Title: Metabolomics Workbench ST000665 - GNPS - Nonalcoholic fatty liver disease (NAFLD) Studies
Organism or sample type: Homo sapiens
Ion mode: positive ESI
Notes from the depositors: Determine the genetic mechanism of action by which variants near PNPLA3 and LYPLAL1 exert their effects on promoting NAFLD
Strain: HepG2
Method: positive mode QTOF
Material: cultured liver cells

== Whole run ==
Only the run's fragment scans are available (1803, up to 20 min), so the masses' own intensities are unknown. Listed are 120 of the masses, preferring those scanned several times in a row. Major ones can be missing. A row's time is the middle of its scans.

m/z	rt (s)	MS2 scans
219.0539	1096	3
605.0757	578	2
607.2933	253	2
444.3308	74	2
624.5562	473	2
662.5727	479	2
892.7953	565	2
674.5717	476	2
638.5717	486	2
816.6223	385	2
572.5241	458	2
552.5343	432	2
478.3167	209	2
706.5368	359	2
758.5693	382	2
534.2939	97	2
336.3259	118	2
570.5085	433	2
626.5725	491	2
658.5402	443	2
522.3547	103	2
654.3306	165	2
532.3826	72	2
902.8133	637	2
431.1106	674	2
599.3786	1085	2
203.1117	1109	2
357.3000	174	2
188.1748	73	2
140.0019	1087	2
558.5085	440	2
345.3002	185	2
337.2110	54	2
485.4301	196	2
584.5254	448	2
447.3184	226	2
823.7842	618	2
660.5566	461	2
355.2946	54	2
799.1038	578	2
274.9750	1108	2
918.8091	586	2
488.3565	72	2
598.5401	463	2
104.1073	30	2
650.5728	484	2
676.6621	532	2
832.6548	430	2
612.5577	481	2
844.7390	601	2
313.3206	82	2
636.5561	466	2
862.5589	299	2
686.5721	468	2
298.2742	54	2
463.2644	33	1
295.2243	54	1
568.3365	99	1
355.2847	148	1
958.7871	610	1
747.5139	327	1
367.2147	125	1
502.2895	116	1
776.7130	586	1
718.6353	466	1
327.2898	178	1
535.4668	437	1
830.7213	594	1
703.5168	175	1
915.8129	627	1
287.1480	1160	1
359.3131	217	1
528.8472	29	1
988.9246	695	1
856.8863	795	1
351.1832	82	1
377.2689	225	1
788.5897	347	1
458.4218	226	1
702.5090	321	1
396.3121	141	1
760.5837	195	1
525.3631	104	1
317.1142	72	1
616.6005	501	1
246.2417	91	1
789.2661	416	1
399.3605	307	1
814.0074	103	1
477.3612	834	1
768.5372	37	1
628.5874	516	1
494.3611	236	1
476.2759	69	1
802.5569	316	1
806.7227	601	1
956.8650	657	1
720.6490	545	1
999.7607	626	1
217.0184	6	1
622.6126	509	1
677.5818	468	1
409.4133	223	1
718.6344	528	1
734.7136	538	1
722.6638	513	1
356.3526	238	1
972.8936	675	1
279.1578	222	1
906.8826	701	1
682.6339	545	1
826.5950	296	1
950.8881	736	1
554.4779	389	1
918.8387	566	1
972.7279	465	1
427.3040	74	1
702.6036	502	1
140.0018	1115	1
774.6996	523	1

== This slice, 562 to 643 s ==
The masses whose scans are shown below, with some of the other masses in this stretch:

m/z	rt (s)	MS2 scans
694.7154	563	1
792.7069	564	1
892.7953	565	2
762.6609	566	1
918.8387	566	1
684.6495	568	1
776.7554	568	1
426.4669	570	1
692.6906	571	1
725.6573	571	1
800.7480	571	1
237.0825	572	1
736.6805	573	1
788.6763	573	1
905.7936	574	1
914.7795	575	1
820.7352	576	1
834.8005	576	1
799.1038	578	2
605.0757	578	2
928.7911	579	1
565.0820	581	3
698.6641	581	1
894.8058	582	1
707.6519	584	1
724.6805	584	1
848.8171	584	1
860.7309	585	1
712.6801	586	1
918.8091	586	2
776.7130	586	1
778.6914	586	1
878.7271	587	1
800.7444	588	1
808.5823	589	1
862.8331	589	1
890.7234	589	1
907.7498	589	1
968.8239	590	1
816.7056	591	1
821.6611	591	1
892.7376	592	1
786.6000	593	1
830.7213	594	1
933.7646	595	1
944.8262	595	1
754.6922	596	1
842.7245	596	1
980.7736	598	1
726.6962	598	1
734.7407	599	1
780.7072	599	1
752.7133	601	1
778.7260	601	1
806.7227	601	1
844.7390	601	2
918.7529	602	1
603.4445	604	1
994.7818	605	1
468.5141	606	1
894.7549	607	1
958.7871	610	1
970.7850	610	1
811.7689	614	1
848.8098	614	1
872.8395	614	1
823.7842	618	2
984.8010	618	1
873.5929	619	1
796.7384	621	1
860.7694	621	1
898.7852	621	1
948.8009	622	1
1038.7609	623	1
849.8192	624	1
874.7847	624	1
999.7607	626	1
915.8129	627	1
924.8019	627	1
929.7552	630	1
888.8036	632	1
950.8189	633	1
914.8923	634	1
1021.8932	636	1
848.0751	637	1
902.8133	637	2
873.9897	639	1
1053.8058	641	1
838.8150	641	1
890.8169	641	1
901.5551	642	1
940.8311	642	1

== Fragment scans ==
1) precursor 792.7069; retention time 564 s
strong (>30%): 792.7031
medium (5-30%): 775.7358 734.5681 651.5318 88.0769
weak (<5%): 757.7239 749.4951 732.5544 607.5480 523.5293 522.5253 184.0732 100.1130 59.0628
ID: Tentative composition C49H94NO6+. This spectrum alone may not be enough to confirm it.

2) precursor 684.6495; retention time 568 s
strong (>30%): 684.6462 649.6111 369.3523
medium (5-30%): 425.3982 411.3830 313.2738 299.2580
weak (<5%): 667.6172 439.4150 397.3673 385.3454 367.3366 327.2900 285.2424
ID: Losses from the precursor: H2O + NH3 to 649.6111. Ranked ion formulas (unconfirmed): C42H86NO5+ 0.88. Assuming C42H86NO5+: assigned ions: 649.6111 C42H81O4+, 425.3982 C27H53O3+, 411.3830 C26H51O3+, 369.3523 C27H45+, 313.2738 C19H37O3+, 299.2580 C18H35O3+. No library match.

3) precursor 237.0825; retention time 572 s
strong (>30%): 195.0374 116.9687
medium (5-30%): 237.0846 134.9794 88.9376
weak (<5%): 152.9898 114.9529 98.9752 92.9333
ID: Reads as inorganic or metal-containing ion. Estimated probability 0.93.

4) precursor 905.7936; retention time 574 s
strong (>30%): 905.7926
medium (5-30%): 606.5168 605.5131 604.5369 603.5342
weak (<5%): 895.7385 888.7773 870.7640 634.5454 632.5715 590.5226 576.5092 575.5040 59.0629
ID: Tentative composition C55H105N2O7+. This ion alone may not settle the call. Estimated probability 0.86.
Peak assignments:
  905.7926: precursor
  634.5454: C39H72NO5+

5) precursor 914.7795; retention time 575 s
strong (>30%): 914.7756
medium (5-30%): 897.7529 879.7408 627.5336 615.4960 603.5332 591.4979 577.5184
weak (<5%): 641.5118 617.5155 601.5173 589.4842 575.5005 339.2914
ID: Tentative composition C57H104NO7+.
Peak assignments:
  914.7756: precursor
  897.7529: C57H101O7+ loss of NH3
  879.7408: C57H99O6+ loss of H2O + NH3
  641.5118: C41H69O5+
  627.5336: C41H71O4+
  617.5155: C39H69O5+
  615.4960: C39H67O5+
  603.5332: C39H71O4+
  601.5173: C39H69O4+
  591.4979: C37H67O5+
  589.4842: C37H65O5+
  577.5184: C37H69O4+
  575.5005: C37H67O4+
  339.2914: C21H39O3+

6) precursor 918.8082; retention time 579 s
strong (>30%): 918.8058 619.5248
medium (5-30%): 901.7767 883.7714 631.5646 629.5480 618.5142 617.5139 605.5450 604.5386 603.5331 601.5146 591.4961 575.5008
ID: Tentative composition C57H106NO7+. What was isolated is the M+2 isotope of that ion.

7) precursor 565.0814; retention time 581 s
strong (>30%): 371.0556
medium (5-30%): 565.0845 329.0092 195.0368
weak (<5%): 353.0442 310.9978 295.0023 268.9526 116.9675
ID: Ranked ion formulas (unconfirmed): C27H22N2O8PS+ 0.10. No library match.

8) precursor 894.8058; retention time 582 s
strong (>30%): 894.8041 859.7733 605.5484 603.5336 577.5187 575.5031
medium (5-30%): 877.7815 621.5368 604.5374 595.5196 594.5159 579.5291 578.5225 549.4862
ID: Losses from the precursor: NH3 to 877.7815, H2O + NH3 to 859.7733. No formula scored well. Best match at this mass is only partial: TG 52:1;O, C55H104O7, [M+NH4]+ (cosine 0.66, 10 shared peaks).

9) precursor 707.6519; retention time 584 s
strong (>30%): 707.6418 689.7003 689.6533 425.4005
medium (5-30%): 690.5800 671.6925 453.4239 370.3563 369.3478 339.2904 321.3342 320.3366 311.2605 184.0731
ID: Tentative composition C45H87O5+.

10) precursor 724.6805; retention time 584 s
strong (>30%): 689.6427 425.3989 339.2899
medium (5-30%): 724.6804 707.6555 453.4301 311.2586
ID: Fragments are those of a diacylglycerol. Mass fits DG 42:1, C45H86O5, as [M+NH4]+. Only the total of carbons and double bonds is known.
Peak assignments:
  724.6804: precursor
  707.6555: C45H87O5+ loss of NH3
  689.6427: C45H85O4+ loss of H2O + NH3
  453.4301: C29H57O3+
  425.3989: C27H53O3+
  339.2899: C21H39O3+
  311.2586: C19H35O3+

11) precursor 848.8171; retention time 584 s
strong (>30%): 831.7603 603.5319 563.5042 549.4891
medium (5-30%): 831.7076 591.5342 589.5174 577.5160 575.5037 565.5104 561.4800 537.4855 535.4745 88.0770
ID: Low-mass fragments fit 88.0770 C4H10NO+. No formula scored well. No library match.

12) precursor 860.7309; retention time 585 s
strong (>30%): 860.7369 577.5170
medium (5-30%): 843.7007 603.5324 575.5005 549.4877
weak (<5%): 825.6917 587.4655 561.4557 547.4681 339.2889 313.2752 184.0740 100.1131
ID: Tentative composition C53H98NO7+.
Peak assignments:
  860.7369: precursor
  603.5324: C39H71O4+
  587.4655: C37H63O5+
  577.5170: C37H69O4+
  575.5005: C37H67O4+
  561.4557: C35H61O5+
  549.4877: C35H65O4+
  339.2889: C21H39O3+
  313.2752: C19H37O3+

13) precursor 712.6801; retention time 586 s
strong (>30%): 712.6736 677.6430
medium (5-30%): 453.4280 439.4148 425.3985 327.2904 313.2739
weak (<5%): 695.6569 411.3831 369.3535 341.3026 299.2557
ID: Tentative composition C44H90NO5+.
Peak assignments:
  677.6430: C44H85O4+ loss of H2O + NH3
  453.4280: C29H57O3+
  439.4148: C28H55O3+
  425.3985: C27H53O3+
  327.2904: C20H39O3+
  313.2739: C19H37O3+

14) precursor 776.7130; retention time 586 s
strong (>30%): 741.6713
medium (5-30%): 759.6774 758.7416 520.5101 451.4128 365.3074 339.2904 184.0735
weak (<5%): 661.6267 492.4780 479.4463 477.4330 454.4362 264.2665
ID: Composition C49H94NO5+; not identified further.

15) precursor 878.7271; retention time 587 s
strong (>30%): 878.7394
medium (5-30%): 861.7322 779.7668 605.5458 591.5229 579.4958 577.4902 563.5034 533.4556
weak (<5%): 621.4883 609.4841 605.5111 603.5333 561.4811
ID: Tentative composition C56H96NO6+. Estimated probability 0.74. Class: Glycerolipids.
Peak assignments:
  621.4883: C41H65O4+
  605.5111: C38H69O5+
  603.5333: C39H71O4+
  591.5229: C37H69NO4+•
  579.4958: C36H67O5+
  577.4902: C39H63NO2+•
  563.5034: C36H67O4+
  533.4556: C34H61O4+

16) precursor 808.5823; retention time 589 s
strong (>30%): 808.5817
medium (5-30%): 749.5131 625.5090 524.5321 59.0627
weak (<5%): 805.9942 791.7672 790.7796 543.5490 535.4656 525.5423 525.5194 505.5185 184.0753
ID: Tentative composition C44H84NNaO8P+. Estimated probability 0.64. Class: Glycerophospholipids.
Peak assignments:
  808.5817: precursor
  749.5131: C41H75NaO8P+ loss of C3H9N
  525.5423: C38H69+
  184.0753: C12H10NO+

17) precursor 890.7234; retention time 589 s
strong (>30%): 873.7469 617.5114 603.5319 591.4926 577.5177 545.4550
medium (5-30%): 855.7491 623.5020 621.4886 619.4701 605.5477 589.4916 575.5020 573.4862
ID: Level 3: TG 54:9 | C57H92O6 | [M+NH4]+.
Peak assignments:
  623.5020: C41H67O4+
  621.4886: C41H65O4+
  619.4701: C41H63O4+
  617.5114: C39H69O5+
  605.5477: C39H73O4+
  603.5319: C39H71O4+
  577.5177: C37H69O4+
  575.5020: C37H67O4+
  573.4862: C37H65O4+
  545.4550: C35H61O4+

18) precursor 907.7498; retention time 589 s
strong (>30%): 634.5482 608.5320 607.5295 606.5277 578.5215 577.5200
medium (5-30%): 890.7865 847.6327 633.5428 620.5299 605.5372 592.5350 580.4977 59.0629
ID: Tentative composition C57H99N2O6+. This ion alone may not settle the call. Estimated probability 0.83.
Peak assignments:
  634.5482: C42H70N2O2+•
  633.5428: C40H73O5+
  608.5320: C40H68N2O2+•
  607.5295: C38H71O5+
  606.5277: C41H68NO2+
  578.5215: C39H66N2O+•
  577.5200: C37H69O4+

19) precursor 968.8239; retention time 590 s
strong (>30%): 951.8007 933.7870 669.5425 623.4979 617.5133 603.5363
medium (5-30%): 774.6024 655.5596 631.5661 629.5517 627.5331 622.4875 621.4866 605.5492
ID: Tentative composition C61H110NO7+.
Peak assignments:
  951.8007: C61H107O7+ loss of NH3
  933.7870: C61H105O6+ loss of H2O + NH3
  669.5425: C43H73O5+
  631.5661: C41H75O4+
  629.5517: C41H73O4+
  627.5331: C41H71O4+
  617.5133: C39H69O5+
  605.5492: C39H73O4+
  603.5363: C39H71O4+

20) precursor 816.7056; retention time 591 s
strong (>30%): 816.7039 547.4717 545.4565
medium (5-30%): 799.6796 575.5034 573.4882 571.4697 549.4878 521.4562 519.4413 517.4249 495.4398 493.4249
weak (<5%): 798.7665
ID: [M+NH4]+ of TG 48:4, C51H90O6 (rule-based lipid annotation). Sum composition; the individual chains are not resolved.
Peak assignments:
  816.7039: precursor
  799.6796: C51H91O6+ loss of NH3
  575.5034: C37H67O4+
  573.4882: C37H65O4+
  571.4697: C37H63O4+
  549.4878: C35H65O4+
  547.4717: C35H63O4+
  545.4565: C35H61O4+
  521.4562: C33H61O4+
  519.4413: C33H59O4+
  517.4249: C33H57O4+
  495.4398: C31H59O4+
  493.4249: C31H57O4+

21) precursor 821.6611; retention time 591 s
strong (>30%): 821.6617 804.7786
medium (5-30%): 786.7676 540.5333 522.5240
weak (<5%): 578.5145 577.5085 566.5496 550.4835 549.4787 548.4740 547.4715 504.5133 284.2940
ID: Appears at about the same time as scan 20, and together they fit one molecule, C51H90O6, as [M+NH4]+ there and [M+Na]+ here. That would make the ion C51H90NaO6+.

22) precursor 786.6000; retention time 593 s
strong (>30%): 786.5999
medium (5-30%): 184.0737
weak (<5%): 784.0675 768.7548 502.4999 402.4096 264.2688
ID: PC 36:2, C44H84NO8P, [M+H]+; phosphatidylcholine by its class-specific fragments.
Peak assignments:
  786.5999: precursor
  502.4999: C34H64NO+
  264.2688: C18H34N+
  184.0737: C5H15NO4P+

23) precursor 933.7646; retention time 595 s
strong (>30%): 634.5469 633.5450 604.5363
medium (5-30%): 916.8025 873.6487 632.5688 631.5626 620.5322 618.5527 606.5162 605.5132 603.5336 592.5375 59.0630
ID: Tentative composition C59H101N2O6+. This ion alone may not settle the call. Estimated probability 0.79.
Peak assignments:
  634.5469: C42H70N2O2+•
  633.5450: C40H73O5+
  606.5162: C40H66N2O2+•
  605.5132: C38H69O5+

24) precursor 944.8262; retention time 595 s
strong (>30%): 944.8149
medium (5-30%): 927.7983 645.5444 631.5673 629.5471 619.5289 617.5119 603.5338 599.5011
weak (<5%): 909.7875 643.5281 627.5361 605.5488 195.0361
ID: Ion C59H110NO7+, likely [M+NH4]+ of C59H106O7; structure open. Estimated probability 0.96.
Peak assignments:
  927.7983: C59H107O7+ loss of NH3
  909.7875: C59H105O6+ loss of H2O + NH3
  645.5444: C41H73O5+
  643.5281: C41H71O5+
  631.5673: C41H75O4+
  629.5471: C41H73O4+
  627.5361: C41H71O4+
  619.5289: C39H71O5+
  617.5119: C39H69O5+
  605.5488: C39H73O4+
  603.5338: C39H71O4+
  599.5011: C39H67O4+

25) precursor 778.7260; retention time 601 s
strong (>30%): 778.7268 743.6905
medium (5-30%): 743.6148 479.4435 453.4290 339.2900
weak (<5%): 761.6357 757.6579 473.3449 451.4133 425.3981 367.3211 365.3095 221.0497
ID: Ion C49H96NO5+, likely [M+NH4]+ of C49H92O5; structure open. Estimated probability 0.93.
Peak assignments:
  778.7268: precursor
  743.6905: C49H91O4+ loss of H2O + NH3
  479.4435: C31H59O3+
  453.4290: C29H57O3+
  339.2900: C21H39O3+

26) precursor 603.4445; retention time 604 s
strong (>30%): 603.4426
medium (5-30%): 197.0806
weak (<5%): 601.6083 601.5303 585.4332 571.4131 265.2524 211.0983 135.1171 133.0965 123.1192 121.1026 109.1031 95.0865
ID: Losses from the precursor: H2O to 585.4332. Low-mass fragments fit 135.1171 C10H15+, 133.0965 C5H13N2O2+, 95.0865 C7H11+. No formula scored well. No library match.

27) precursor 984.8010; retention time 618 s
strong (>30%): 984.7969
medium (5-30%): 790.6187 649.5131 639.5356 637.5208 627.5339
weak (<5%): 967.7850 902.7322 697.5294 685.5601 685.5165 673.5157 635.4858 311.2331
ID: Ion C64H106NO6+, likely [M+NH4]+ of C64H102O6; structure open. Estimated probability 0.83.
Peak assignments:
  984.7969: precursor
  902.7322: C59H98O6+•
  685.5601: C47H73O3+
  685.5165: C46H69O4+
  673.5157: C45H69O4+
  639.5356: C42H71O4+
  637.5208: C42H69O4+
  627.5339: C41H71O4+

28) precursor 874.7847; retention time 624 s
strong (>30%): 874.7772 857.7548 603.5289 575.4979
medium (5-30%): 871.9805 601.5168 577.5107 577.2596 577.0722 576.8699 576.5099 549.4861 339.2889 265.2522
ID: Composition C55H104NO6+; not identified further.

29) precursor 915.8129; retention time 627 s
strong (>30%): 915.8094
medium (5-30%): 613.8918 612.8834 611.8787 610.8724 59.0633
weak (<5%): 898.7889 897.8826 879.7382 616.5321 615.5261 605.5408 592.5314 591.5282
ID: Tentative composition C57H107N2O6+. This ion alone may not settle the call.

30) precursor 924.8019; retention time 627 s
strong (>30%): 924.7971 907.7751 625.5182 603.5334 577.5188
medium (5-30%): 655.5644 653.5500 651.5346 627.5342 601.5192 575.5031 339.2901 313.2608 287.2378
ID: [M+NH4]+ of TG 56:6, C59H102O6 (rule-based lipid annotation).
Peak assignments:
  924.7971: precursor
  907.7751: C59H103O6+ loss of NH3
  655.5644: C43H75O4+
  653.5500: C43H73O4+
  651.5346: C43H71O4+
  627.5342: C41H71O4+
  625.5182: C41H69O4+
  603.5334: C39H71O4+
  601.5192: C39H69O4+
  577.5188: C37H69O4+
  575.5031: C37H67O4+
  339.2901: C21H39O3+
  287.2378: C20H31O+

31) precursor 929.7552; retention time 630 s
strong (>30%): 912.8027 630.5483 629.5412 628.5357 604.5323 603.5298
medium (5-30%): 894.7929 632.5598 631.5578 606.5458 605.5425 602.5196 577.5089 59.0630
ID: Appears at about the same time as scan 30, and together they fit one molecule, C59H102O6, as [M+NH4]+ there and [M+Na]+ here. The ion is then C59H102NaO6+.

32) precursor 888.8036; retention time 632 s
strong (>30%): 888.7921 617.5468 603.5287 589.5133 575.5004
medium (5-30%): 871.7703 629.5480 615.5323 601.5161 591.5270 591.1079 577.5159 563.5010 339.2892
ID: Composition C56H106NO6+; not identified further. This scan alone may not settle the call.

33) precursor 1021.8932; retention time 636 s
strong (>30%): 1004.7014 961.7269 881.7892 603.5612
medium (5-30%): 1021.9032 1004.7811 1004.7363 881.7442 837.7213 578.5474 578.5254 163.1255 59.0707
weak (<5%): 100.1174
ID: Tentative composition C65H117N2O6+. This ion alone may not settle the call.

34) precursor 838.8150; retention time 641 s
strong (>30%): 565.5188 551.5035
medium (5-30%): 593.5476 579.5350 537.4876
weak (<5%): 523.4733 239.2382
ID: Tentative composition C53H108NO5+. Some main peaks are unassigned, so the spectrum may be mixed.

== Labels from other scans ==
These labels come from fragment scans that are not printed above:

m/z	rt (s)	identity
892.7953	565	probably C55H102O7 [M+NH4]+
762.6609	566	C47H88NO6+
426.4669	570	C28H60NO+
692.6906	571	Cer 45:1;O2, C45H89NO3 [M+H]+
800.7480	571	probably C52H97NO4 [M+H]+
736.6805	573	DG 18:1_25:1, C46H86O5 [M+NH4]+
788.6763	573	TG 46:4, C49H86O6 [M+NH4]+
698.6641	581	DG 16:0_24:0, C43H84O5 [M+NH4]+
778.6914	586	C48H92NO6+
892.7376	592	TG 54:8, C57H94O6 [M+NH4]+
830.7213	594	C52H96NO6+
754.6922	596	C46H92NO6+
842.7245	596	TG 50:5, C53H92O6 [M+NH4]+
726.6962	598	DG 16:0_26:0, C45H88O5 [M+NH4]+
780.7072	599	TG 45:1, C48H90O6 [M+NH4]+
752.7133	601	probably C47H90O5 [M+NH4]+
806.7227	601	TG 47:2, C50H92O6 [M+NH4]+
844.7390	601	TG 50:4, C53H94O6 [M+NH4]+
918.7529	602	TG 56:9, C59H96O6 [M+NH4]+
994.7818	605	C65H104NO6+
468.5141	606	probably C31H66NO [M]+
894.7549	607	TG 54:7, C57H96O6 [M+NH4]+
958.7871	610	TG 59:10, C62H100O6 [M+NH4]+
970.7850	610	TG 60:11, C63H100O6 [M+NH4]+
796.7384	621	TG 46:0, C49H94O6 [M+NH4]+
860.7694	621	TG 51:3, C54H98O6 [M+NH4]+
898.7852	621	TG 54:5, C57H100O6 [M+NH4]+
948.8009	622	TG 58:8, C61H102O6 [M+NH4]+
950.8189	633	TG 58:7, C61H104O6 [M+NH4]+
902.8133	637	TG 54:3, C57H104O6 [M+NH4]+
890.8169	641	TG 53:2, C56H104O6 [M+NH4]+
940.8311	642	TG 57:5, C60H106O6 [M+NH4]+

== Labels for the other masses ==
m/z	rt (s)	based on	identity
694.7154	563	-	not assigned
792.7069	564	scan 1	tentatively C49H94NO6+
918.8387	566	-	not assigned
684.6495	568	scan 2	not assigned
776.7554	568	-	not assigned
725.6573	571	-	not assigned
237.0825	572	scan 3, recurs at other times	probably an inorganic or metal-containing ion (perhaps background, or a peak's tail)
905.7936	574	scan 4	tentatively C55H105N2O7+
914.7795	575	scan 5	tentatively C57H104NO7+
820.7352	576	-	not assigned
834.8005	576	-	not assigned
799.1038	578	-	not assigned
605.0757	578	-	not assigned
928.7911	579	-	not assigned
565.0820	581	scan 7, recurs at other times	not assigned (perhaps background, or a peak's tail)
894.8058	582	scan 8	not assigned
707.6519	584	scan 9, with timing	probably [M+H]+ of the molecule that gives 724.6805 (DG 42:1)
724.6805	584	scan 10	DG 42:1, C45H86O5 [M+NH4]+
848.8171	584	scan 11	not assigned
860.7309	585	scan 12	tentatively C53H98NO7+
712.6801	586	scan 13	tentatively C44H90NO5+
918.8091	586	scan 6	perhaps an isotope peak of C57H106NO7+
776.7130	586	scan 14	probably C49H94NO5+
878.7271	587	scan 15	tentatively C56H96NO6+
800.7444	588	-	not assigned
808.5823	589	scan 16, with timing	probably [M+Na]+ of the molecule that gives 786.6000 (PC 36:2)
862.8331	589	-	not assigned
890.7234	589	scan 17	TG 54:9, C57H92O6 [M+NH4]+
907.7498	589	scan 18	tentatively C57H99N2O6+
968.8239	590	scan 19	tentatively C61H110NO7+
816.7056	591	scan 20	TG 48:4, C51H90O6 [M+NH4]+
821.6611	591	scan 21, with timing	probably [M+Na]+ of the molecule that gives 816.7056 (TG 48:4)
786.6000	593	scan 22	PC 36:2, C44H84NO8P [M+H]+
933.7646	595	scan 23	tentatively C59H101N2O6+
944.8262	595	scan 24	probably C59H106O7 [M+NH4]+
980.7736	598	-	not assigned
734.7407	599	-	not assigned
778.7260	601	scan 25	probably C49H92O5 [M+NH4]+
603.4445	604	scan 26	not assigned
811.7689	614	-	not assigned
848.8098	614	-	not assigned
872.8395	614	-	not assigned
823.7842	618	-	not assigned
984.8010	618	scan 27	probably C64H102O6 [M+NH4]+
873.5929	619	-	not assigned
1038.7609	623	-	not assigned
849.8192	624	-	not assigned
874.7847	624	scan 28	probably C55H104NO6+
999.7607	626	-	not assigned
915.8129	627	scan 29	tentatively C57H107N2O6+
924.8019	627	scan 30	TG 56:6, C59H102O6 [M+NH4]+
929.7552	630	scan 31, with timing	probably [M+Na]+ of the molecule that gives 924.8019 (TG 56:6)
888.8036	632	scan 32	probably C56H106NO6+
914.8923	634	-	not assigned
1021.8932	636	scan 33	tentatively C65H117N2O6+
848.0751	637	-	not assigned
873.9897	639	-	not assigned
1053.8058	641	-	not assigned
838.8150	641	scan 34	tentatively C53H108NO5+ (the spectrum may be mixed)
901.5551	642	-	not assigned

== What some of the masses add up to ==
- At 584 s, 2 masses probably come from one molecule, DG 42:1 (C45H86O5): 724.6805 [M+NH4]+ and 707.6519 [M+H]+.
- At 591 s, 2 masses probably come from one molecule, TG 48:4 (C51H90O6): 816.7056 [M+NH4]+ and 821.6611 [M+Na]+.
- At 593 s, 2 masses probably come from one molecule, PC 36:2 (C44H84NO8P): 786.6000 [M+H]+ and 808.5823 [M+Na]+.
- At 627 s, 2 masses probably come from one molecule, TG 56:6 (C59H102O6): 924.8019 [M+NH4]+ and 929.7552 [M+Na]+.